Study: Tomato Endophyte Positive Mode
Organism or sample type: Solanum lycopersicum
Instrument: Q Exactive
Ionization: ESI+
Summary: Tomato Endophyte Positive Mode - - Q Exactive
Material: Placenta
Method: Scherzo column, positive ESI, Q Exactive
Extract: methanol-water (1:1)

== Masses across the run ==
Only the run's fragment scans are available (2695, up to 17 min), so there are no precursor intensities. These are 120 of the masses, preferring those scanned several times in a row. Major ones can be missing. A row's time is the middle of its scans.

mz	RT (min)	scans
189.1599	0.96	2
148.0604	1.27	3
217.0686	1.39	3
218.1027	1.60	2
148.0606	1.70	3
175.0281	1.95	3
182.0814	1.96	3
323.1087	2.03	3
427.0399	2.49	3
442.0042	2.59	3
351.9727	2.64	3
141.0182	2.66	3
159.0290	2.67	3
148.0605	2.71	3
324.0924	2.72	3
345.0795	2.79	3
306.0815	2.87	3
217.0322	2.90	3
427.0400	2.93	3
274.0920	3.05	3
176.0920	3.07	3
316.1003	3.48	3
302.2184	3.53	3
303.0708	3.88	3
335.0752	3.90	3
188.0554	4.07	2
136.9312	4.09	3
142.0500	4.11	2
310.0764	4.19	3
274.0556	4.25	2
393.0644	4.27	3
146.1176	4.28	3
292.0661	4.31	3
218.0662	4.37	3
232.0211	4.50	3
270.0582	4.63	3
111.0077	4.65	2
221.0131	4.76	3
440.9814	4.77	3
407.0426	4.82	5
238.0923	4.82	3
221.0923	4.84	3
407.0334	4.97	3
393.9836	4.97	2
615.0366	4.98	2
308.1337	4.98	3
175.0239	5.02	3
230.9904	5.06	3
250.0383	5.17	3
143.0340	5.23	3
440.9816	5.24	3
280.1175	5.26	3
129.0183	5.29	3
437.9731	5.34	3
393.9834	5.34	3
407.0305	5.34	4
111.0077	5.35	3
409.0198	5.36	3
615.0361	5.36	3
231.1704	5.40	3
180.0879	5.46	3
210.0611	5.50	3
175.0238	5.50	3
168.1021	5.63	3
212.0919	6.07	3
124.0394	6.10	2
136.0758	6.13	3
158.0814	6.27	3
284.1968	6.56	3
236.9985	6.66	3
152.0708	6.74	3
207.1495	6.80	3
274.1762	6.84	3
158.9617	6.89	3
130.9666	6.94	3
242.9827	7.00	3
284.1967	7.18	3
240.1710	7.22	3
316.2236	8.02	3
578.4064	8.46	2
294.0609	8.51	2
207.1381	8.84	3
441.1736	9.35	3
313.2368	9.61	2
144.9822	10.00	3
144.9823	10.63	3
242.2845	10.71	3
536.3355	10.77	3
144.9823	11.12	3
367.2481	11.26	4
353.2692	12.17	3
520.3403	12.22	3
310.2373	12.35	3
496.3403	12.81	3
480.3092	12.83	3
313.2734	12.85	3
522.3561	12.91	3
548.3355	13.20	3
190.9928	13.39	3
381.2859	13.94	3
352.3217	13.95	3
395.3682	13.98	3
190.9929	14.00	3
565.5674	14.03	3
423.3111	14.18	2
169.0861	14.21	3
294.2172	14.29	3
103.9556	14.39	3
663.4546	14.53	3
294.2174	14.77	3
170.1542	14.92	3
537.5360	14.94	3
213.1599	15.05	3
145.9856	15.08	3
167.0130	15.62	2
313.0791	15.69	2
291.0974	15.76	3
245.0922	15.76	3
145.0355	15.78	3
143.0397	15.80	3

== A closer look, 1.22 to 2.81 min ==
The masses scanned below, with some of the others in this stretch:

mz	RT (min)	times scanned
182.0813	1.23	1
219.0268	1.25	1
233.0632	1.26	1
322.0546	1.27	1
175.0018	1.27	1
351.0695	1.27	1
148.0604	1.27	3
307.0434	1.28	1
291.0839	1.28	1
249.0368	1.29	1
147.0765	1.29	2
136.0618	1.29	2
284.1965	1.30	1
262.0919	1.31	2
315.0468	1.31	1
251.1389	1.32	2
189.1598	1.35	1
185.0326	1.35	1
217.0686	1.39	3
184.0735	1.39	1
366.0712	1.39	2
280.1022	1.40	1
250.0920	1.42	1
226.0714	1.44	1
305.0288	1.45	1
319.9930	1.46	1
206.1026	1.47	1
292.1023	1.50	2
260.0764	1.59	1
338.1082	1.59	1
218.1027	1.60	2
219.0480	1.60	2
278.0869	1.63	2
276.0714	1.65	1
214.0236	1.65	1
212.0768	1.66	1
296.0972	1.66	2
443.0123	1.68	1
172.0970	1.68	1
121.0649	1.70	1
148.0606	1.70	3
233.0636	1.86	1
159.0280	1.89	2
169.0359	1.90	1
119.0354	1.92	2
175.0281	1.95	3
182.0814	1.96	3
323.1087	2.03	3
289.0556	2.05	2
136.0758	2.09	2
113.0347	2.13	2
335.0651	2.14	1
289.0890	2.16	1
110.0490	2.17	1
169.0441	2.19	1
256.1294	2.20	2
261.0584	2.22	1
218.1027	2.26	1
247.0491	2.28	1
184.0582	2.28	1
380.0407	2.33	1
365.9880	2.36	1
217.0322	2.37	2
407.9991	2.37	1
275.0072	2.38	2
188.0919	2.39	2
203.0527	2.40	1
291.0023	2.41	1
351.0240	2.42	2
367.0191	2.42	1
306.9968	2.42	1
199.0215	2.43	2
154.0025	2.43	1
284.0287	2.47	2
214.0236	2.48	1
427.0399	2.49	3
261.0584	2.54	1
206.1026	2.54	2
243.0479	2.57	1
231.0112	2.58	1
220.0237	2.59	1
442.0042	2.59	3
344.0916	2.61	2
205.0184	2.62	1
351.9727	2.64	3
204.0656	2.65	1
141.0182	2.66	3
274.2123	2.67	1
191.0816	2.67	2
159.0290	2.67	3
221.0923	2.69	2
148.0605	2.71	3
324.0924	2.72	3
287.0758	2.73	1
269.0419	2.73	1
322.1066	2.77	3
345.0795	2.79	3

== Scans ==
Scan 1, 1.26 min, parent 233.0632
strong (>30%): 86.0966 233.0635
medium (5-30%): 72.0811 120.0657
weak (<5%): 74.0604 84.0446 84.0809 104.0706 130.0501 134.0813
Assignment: Unknown.

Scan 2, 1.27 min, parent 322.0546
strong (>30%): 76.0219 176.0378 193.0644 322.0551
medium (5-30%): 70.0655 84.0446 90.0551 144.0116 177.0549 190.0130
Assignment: Best ion formula, uncertain: C10H13KN5O5+. This ion alone may not settle the call.

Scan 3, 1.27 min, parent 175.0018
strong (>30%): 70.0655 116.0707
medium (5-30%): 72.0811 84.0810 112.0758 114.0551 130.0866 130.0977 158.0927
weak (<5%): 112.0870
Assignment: Unassigned.

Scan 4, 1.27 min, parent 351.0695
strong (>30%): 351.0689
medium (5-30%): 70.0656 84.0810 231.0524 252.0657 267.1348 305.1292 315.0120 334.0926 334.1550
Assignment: Low-mass fragments fit 84.0810 C5H10N+, 70.0656 C4H8N+. Possible markers: 84.0810 (lysine or pipecolate immonium), 70.0656 (proline immonium).

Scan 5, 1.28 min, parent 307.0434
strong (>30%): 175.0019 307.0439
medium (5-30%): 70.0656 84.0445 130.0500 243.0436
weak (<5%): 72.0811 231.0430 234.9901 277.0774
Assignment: Tentatively Inosine, O=c1nc[nH]c2c1ncn2C1OC(CO)C(O)C1O (C10H12N4O5, [M+K]+). This ion alone may not settle the call. (p = 0.50).
Peaks: m/z 307.0439 C10H12KN4O5+ precursor; m/z 175.0019 C5H4KN4O+ (C5H8O4 lost); m/z 130.0500 C5H8NO3+ (C5H4KN3O2 lost); m/z 84.0445 C4H6NO+; m/z 70.0656 C4H8N+

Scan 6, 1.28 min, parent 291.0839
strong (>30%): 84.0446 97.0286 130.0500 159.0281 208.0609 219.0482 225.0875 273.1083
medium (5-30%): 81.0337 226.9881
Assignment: Low-mass fragments fit 130.0500 C5H8NO3+, 97.0286 C5H5O2+, 84.0446 C4H6NO+, 81.0337 C5H5O+. Possible markers: 84.0446 (glutamate or glutamine fragment).

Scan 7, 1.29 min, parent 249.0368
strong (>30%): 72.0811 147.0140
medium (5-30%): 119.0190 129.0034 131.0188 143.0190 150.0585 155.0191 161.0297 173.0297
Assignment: Best ion formula, uncertain: C10H10NaO6+. This ion alone may not settle the call. Some main peaks are unassigned, so the spectrum may be mixed.

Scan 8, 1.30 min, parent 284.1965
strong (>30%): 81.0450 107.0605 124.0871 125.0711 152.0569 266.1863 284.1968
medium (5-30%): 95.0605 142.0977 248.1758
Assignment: C14H26N3O3+; most likely C14H25N3O3 as [M+H]+. No structure assigned. A better scan would help confirm this. (p = 0.81).
Peaks: m/z 284.1968 C14H26N3O3+ precursor; m/z 266.1863 C14H24N3O2+ (H2O lost); m/z 248.1758 C14H22N3O+ (2 H2O lost); m/z 142.0977 C6H12N3O+ (C8H14O2 lost); m/z 125.0711 C6H9N2O+ (C8H17NO2 lost); m/z 124.0871 C6H10N3+ (C8H16O3 lost); m/z 107.0605 C6H7N2+ (C8H19NO3 lost); m/z 95.0605 C5H7N2+ (C9H19NO3 lost); m/z 81.0450 C4H5N2+

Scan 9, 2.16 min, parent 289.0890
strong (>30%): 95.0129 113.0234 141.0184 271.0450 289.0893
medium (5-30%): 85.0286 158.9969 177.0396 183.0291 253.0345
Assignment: Best ion formula, uncertain: C10H18NaO8+. A better scan would help confirm this. (p = 0.64).
Peaks: m/z 289.0893 C10H18NaO8+ precursor; m/z 183.0291 C8H7O5+; m/z 177.0396 C6H9O6+ (C4H9NaO2 lost); m/z 141.0184 C6H5O4+; m/z 113.0234 C5H5O3+; m/z 95.0129 C5H3O2+; m/z 85.0286 C4H5O2+

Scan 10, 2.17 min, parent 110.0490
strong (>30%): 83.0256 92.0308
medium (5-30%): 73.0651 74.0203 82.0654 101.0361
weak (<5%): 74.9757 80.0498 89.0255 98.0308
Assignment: Not annotated.

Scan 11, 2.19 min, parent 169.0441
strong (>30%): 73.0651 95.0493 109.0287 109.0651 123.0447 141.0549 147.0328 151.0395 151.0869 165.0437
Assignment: Low-mass fragments fit 109.0651 C7H9O+, 95.0493 C6H7O+.

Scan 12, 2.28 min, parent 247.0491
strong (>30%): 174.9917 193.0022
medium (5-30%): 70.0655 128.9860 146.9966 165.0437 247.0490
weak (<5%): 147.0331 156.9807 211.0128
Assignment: Reads as metal adduct ion. (p = 0.75)

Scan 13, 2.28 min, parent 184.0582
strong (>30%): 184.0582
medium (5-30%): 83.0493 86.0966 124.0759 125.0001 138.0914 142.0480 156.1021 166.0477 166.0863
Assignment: Composition C6H11NNaO4+; not identified further. A better scan would help confirm this.

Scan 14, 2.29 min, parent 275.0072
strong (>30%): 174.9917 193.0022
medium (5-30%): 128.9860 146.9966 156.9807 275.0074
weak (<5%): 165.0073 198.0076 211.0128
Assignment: Reads as metal adduct ion. (p = 0.89)

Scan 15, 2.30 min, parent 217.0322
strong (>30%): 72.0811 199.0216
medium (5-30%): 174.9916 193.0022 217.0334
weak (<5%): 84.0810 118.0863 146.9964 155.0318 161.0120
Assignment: Composition C6H10NaO7+; not identified further. A better scan would help confirm this. Some main peaks are unassigned, so the spectrum may be mixed.

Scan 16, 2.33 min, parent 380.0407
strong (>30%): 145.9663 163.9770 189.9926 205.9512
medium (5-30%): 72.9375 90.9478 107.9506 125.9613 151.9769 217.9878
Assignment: Reads as inorganic or metal-containing ion. (p = 0.80)

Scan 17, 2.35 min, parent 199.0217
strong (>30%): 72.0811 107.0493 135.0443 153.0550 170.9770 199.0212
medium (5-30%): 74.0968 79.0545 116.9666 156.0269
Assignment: C6H8NaO6+; most likely C6H8O6 as [M+Na]+. No structure assigned. Some main peaks are unassigned, so the spectrum may be mixed.

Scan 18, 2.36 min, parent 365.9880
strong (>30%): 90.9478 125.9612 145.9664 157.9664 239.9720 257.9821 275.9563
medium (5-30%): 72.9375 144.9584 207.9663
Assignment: Likely iron adduct ion: FeC10H14O11+. (p = 0.83)

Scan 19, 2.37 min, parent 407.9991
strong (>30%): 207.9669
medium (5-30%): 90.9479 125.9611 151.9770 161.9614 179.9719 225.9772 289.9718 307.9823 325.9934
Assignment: Reads as inorganic or metal-containing ion. (p = 0.80)

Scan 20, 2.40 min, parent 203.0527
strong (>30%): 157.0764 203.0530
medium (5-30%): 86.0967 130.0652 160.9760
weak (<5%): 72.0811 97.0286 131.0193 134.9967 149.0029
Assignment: Low-mass fragments fit 157.0764 C10H9N2+, 130.0652 C9H8N+. Possible markers: 130.0652 (indole methylene).

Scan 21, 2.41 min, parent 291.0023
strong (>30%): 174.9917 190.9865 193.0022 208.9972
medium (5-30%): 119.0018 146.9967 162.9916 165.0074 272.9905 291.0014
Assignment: Ranked ion formulas (unconfirmed): C6H13O9P2+ 0.82. The first would be C6H12O9P2 as [M+H]+. If C6H13O9P2+: peaks explained: 208.9972 C2H11O7P2+, 193.0022 C2H11O6P2+, 190.9865 C2H9O6P2+, 174.9917 C2H9O5P2+, 162.9916 CH9O5P2+, 146.9967 CH9O4P2+, 119.0018 H9O3P2+.

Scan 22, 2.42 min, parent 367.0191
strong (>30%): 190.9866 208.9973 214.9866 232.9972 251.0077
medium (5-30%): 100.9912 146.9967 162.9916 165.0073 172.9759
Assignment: Reads as metal adduct ion. (p = 0.74)

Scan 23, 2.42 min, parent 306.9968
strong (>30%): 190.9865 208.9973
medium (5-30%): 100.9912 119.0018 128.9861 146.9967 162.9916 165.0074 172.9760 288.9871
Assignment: Likely calcium adduct ion: CaC8H11O10+. (p = 0.92)

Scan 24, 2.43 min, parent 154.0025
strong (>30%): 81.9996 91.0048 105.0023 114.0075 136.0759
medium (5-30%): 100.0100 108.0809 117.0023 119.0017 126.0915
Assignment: Not annotated.

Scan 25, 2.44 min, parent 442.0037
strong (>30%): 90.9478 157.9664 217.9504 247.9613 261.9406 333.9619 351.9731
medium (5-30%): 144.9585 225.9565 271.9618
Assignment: Reads as inorganic or metal-containing ion. (p = 0.80)

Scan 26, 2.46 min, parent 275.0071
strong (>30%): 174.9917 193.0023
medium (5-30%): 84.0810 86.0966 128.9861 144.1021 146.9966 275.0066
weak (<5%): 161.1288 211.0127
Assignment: Reads as metal adduct ion. (p = 0.89)

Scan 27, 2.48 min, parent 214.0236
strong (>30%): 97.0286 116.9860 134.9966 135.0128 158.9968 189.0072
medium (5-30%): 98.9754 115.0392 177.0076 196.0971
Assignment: Unknown.

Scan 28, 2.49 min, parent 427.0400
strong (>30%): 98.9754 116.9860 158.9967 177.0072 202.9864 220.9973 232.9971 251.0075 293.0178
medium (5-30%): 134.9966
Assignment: Precursor loses C6H8O6 to 251.0075. Ranked ion formulas (unconfirmed): C11H15N4O12S+ 0.16.

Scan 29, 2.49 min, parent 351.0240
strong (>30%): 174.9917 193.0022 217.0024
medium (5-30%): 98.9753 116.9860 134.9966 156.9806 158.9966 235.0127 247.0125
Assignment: Reads as metal adduct ion. (p = 0.61)

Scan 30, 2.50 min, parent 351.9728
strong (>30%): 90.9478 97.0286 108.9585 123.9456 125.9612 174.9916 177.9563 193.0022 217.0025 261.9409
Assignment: Reads as inorganic or metal-containing ion. (p = 0.80)

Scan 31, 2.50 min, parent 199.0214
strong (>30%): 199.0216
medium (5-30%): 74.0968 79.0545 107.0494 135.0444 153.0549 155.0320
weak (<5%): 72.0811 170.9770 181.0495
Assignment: C6H8NaO6+; most likely C6H8O6 as [M+Na]+. No structure assigned.

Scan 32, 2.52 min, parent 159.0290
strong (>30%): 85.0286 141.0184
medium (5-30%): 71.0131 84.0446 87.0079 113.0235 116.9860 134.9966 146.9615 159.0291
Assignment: C6H7O5+; most likely C6H6O5 as [M+H]+. No structure assigned. (p = 0.85).
Chance of each structure for C6H6O5 [M+H]+: O=c1cc(O)oc(CO)c1O (in silico), p=0.12; 2-(hydroxymethyl)oxane-3,4,5-trione, O=C1COC(CO)C(=O)C1=O, p=0.07; something else, p=0.81
Peaks: m/z 159.0291 C6H7O5+ precursor; m/z 141.0184 C6H5O4+ (H2O lost); m/z 113.0235 C5H5O3+ (CH2O2 lost); m/z 87.0079 C3H3O3+ (C3H4O2 lost); m/z 85.0286 C4H5O2+ (C2H2O3 lost); m/z 71.0131 C3H3O2+ (C3H4O3 lost)

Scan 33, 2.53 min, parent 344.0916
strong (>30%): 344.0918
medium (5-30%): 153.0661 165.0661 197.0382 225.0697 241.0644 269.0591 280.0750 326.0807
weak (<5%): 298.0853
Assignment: C13H18N3O6S+; most likely C13H17N3O6S as [M+H]+. No structure assigned. (p = 0.72).
Peaks: m/z 344.0918 C13H18N3O6S+ precursor; m/z 326.0807 C13H16N3O5S+ (H2O lost); m/z 298.0853 C12H16N3O4S+ (CH2O2 lost); m/z 280.0750 C12H14N3O3S+ (CH2O2 + H2O lost); m/z 269.0591 C11H13N2O4S+ (C2H5NO2 lost); m/z 241.0644 C10H13N2O3S+ (C3H5NO3 lost); m/z 225.0697 C10H13N2O2S+ (C3H5NO4 lost); m/z 197.0382 C8H9N2O2S+ (C5H9NO4 lost); m/z 165.0661 C8H9N2O2+ (C5H9NO4S lost); m/z 153.0661 C7H9N2O2+ (C6H9NO4S lost)

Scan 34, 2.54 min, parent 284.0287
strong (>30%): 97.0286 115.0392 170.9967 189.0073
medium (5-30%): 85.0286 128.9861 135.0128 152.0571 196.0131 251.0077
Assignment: Low-mass fragments fit 97.0286 C5H5O2+.

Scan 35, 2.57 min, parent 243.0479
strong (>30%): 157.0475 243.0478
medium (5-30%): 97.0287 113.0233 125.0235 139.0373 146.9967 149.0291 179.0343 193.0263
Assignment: C8H12NaO7+; most likely C8H12O7 as [M+Na]+. No structure assigned. (p = 0.89).
Peaks: m/z 243.0478 C8H12NaO7+ precursor; m/z 157.0475 C5H10NaO4+ (C3H2O3 lost); m/z 139.0373 C5H8NaO3+ (C3H4O4 lost); m/z 125.0235 C6H5O3+; m/z 113.0233 C5H5O3+ (C3H7NaO4 lost); m/z 97.0287 C5H5O2+ (C3H7NaO5 lost)

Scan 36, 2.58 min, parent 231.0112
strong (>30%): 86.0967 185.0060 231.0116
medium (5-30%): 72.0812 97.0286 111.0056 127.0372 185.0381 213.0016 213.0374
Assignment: Precursor loses CH2O2 to 185.0060.

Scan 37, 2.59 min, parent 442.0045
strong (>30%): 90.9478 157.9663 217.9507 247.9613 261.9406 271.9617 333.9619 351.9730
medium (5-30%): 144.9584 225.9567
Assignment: Reads as inorganic or metal-containing ion. (p = 0.80)

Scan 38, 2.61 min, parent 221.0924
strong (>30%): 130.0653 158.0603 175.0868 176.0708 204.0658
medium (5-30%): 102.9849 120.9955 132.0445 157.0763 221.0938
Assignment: Tentatively Oxindolylalanine, NC(CC1C(=O)Nc2ccccc21)C(=O)O (C11H12N2O3, [M+H]+). (p = 0.58).
Chance of each structure for C11H12N2O3 [M+H]+: Oxindolylalanine, NC(CC1C(=O)Nc2ccccc21)C(=O)O, p=0.58; 2-amino-3-(5-hydroxy-1H-indol-4-yl)propanoic acid, NC(Cc1c(O)ccc2[nH]ccc12)C(=O)O, p=0.04; 3-(4-oxo-2,3-dihydro-1H-quinazolin-2-yl)propanoic acid, O=C(O)CCC1NC(=O)c2ccccc2N1, p=0.03; something else, p=0.35
Peaks: m/z 221.0938 C11H13N2O3+ precursor; m/z 204.0658 C11H10NO3+ (NH3 lost); m/z 176.0708 C10H10NO2+ (CH3NO lost); m/z 175.0868 C10H11N2O+ (CH2O2 lost); m/z 158.0603 C10H8NO+ (CH5NO2 lost); m/z 157.0763 C10H9N2+ (CH2O2 + H2O lost); m/z 132.0445 C8H6NO+ (C3H7NO2 lost); m/z 130.0653 C9H8N+ (C2H5NO3 lost)

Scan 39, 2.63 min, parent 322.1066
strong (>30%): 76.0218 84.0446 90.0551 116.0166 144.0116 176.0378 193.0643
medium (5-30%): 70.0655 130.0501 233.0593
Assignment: Tentatively COC(=O)CNC(=O)C(CS)NC(=O)CCC(N)C(=O)O or a related isomer (C11H19N3O6S, [M+H]+). (p = 0.62). Class: Carboxylic acids and derivatives.
Peaks: m/z 233.0593 C8H13N2O4S+ (C3H7NO2 lost); m/z 193.0643 C6H13N2O3S+ (C5H7NO3 lost); m/z 176.0378 C6H10NO3S+ (C5H10N2O3 lost); m/z 144.0116 C5H6NO2S+ (C6H14N2O4 lost); m/z 130.0501 C5H8NO3+ (C6H12N2O3S lost); m/z 116.0166 C4H6NOS+; m/z 90.0551 C3H8NO2+; m/z 84.0446 C4H6NO+; m/z 76.0218 C2H6NS+; m/z 70.0655 C4H8N+

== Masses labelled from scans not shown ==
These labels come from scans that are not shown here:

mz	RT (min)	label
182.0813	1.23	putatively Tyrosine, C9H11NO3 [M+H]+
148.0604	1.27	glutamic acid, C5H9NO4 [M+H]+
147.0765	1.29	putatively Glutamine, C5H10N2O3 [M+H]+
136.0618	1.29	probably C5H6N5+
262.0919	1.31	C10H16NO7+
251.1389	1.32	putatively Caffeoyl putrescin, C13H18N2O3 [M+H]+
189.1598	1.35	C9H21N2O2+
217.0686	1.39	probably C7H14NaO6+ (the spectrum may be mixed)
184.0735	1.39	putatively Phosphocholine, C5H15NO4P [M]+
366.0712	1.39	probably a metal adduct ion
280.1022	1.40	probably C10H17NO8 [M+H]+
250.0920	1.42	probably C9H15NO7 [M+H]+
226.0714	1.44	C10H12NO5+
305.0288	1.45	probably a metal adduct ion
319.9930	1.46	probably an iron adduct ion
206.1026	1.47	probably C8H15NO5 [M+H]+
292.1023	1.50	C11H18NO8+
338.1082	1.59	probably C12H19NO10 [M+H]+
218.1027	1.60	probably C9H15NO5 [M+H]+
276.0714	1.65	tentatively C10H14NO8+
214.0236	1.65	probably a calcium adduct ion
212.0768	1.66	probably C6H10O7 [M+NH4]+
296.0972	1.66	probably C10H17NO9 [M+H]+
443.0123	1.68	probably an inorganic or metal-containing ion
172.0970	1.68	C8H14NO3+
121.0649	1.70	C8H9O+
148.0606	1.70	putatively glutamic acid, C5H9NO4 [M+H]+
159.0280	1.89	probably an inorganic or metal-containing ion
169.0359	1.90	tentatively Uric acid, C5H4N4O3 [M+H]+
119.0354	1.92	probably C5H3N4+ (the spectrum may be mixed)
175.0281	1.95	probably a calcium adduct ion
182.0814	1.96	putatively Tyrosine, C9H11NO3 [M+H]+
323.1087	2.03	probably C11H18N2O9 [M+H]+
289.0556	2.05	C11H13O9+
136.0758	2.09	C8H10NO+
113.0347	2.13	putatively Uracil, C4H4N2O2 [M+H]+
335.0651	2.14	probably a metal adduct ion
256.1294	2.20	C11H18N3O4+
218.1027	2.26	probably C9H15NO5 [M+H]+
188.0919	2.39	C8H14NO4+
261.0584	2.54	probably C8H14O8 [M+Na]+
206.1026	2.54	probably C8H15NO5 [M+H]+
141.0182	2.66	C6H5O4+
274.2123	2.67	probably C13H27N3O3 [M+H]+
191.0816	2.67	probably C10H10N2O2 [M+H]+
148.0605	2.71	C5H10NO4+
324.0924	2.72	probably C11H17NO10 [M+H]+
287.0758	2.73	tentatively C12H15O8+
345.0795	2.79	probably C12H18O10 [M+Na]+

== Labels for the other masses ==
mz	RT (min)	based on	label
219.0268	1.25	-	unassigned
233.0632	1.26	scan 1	unassigned
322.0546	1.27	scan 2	tentatively C10H13KN5O5+
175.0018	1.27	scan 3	unassigned
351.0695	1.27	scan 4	unassigned
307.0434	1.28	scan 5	tentatively Inosine, C10H12N4O5 [M+K]+
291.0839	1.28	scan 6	unassigned
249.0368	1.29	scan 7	tentatively C10H10NaO6+ (the spectrum may be mixed)
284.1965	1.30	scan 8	probably C14H25N3O3 [M+H]+
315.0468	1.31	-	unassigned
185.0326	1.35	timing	probably [M+K]+ of the molecule that gives 147.0765 (putatively Glutamine)
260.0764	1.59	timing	probably [M+H-2H2O]+ of the molecule that gives 296.0972 (C10H17NO9)
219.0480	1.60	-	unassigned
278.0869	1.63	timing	probably [M+H-H2O]+ of the molecule that gives 296.0972 (C10H17NO9)
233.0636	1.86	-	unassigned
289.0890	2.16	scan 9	tentatively C10H18NaO8+
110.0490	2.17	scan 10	unassigned
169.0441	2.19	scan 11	unassigned
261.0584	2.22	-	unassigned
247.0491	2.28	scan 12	probably a metal adduct ion
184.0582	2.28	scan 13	probably C6H11NNaO4+
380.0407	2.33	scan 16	probably an inorganic or metal-containing ion
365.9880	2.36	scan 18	probably an iron adduct ion
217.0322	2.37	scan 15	probably C6H10NaO7+ (the spectrum may be mixed)
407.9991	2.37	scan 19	probably an inorganic or metal-containing ion
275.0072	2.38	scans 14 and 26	probably a metal adduct ion
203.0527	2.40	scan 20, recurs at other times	unassigned (perhaps background, or a peak's tail)
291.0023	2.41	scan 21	unassigned
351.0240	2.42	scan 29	probably a metal adduct ion
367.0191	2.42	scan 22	probably a metal adduct ion
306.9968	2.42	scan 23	probably a calcium adduct ion
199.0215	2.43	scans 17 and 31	probably C6H8O6 [M+Na]+ (the spectrum may be mixed)
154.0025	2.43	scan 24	unassigned
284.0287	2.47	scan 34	unassigned
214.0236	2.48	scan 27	unassigned
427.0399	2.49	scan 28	unassigned
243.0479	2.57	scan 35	probably C8H12O7 [M+Na]+
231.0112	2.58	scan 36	unassigned
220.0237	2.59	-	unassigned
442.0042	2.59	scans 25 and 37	probably an inorganic or metal-containing ion
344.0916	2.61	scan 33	probably C13H17N3O6S [M+H]+
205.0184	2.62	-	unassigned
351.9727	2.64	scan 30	probably an inorganic or metal-containing ion
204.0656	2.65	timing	probably [M+H-NH3]+ of the molecule that gives 221.0923 (tentatively Oxindolylalanine)
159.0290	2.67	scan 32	probably C6H6O5 [M+H]+
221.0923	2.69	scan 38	tentatively Oxindolylalanine, C11H12N2O3 [M+H]+
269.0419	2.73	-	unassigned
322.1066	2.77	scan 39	tentatively COC(=O)CNC(=O)C(CS)NC(=O)CCC(N)C(=O)O or an isomer, C11H19N3O6S [M+H]+

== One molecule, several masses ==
- At 1.29 min, 2 masses probably come from one molecule, putatively Glutamine (C5H10N2O3): 147.0765 [M+H]+ and 185.0326 [M+K]+.
- At 1.66 min, 3 masses probably come from one molecule, C10H17NO9: 296.0972 [M+H]+, 278.0869 [M+H-H2O]+ and 260.0764 [M+H-2H2O]+.
- At 2.69 min, 2 masses probably come from one molecule, tentatively Oxindolylalanine (C11H12N2O3): 221.0923 [M+H]+ and 204.0656 [M+H-NH3]+.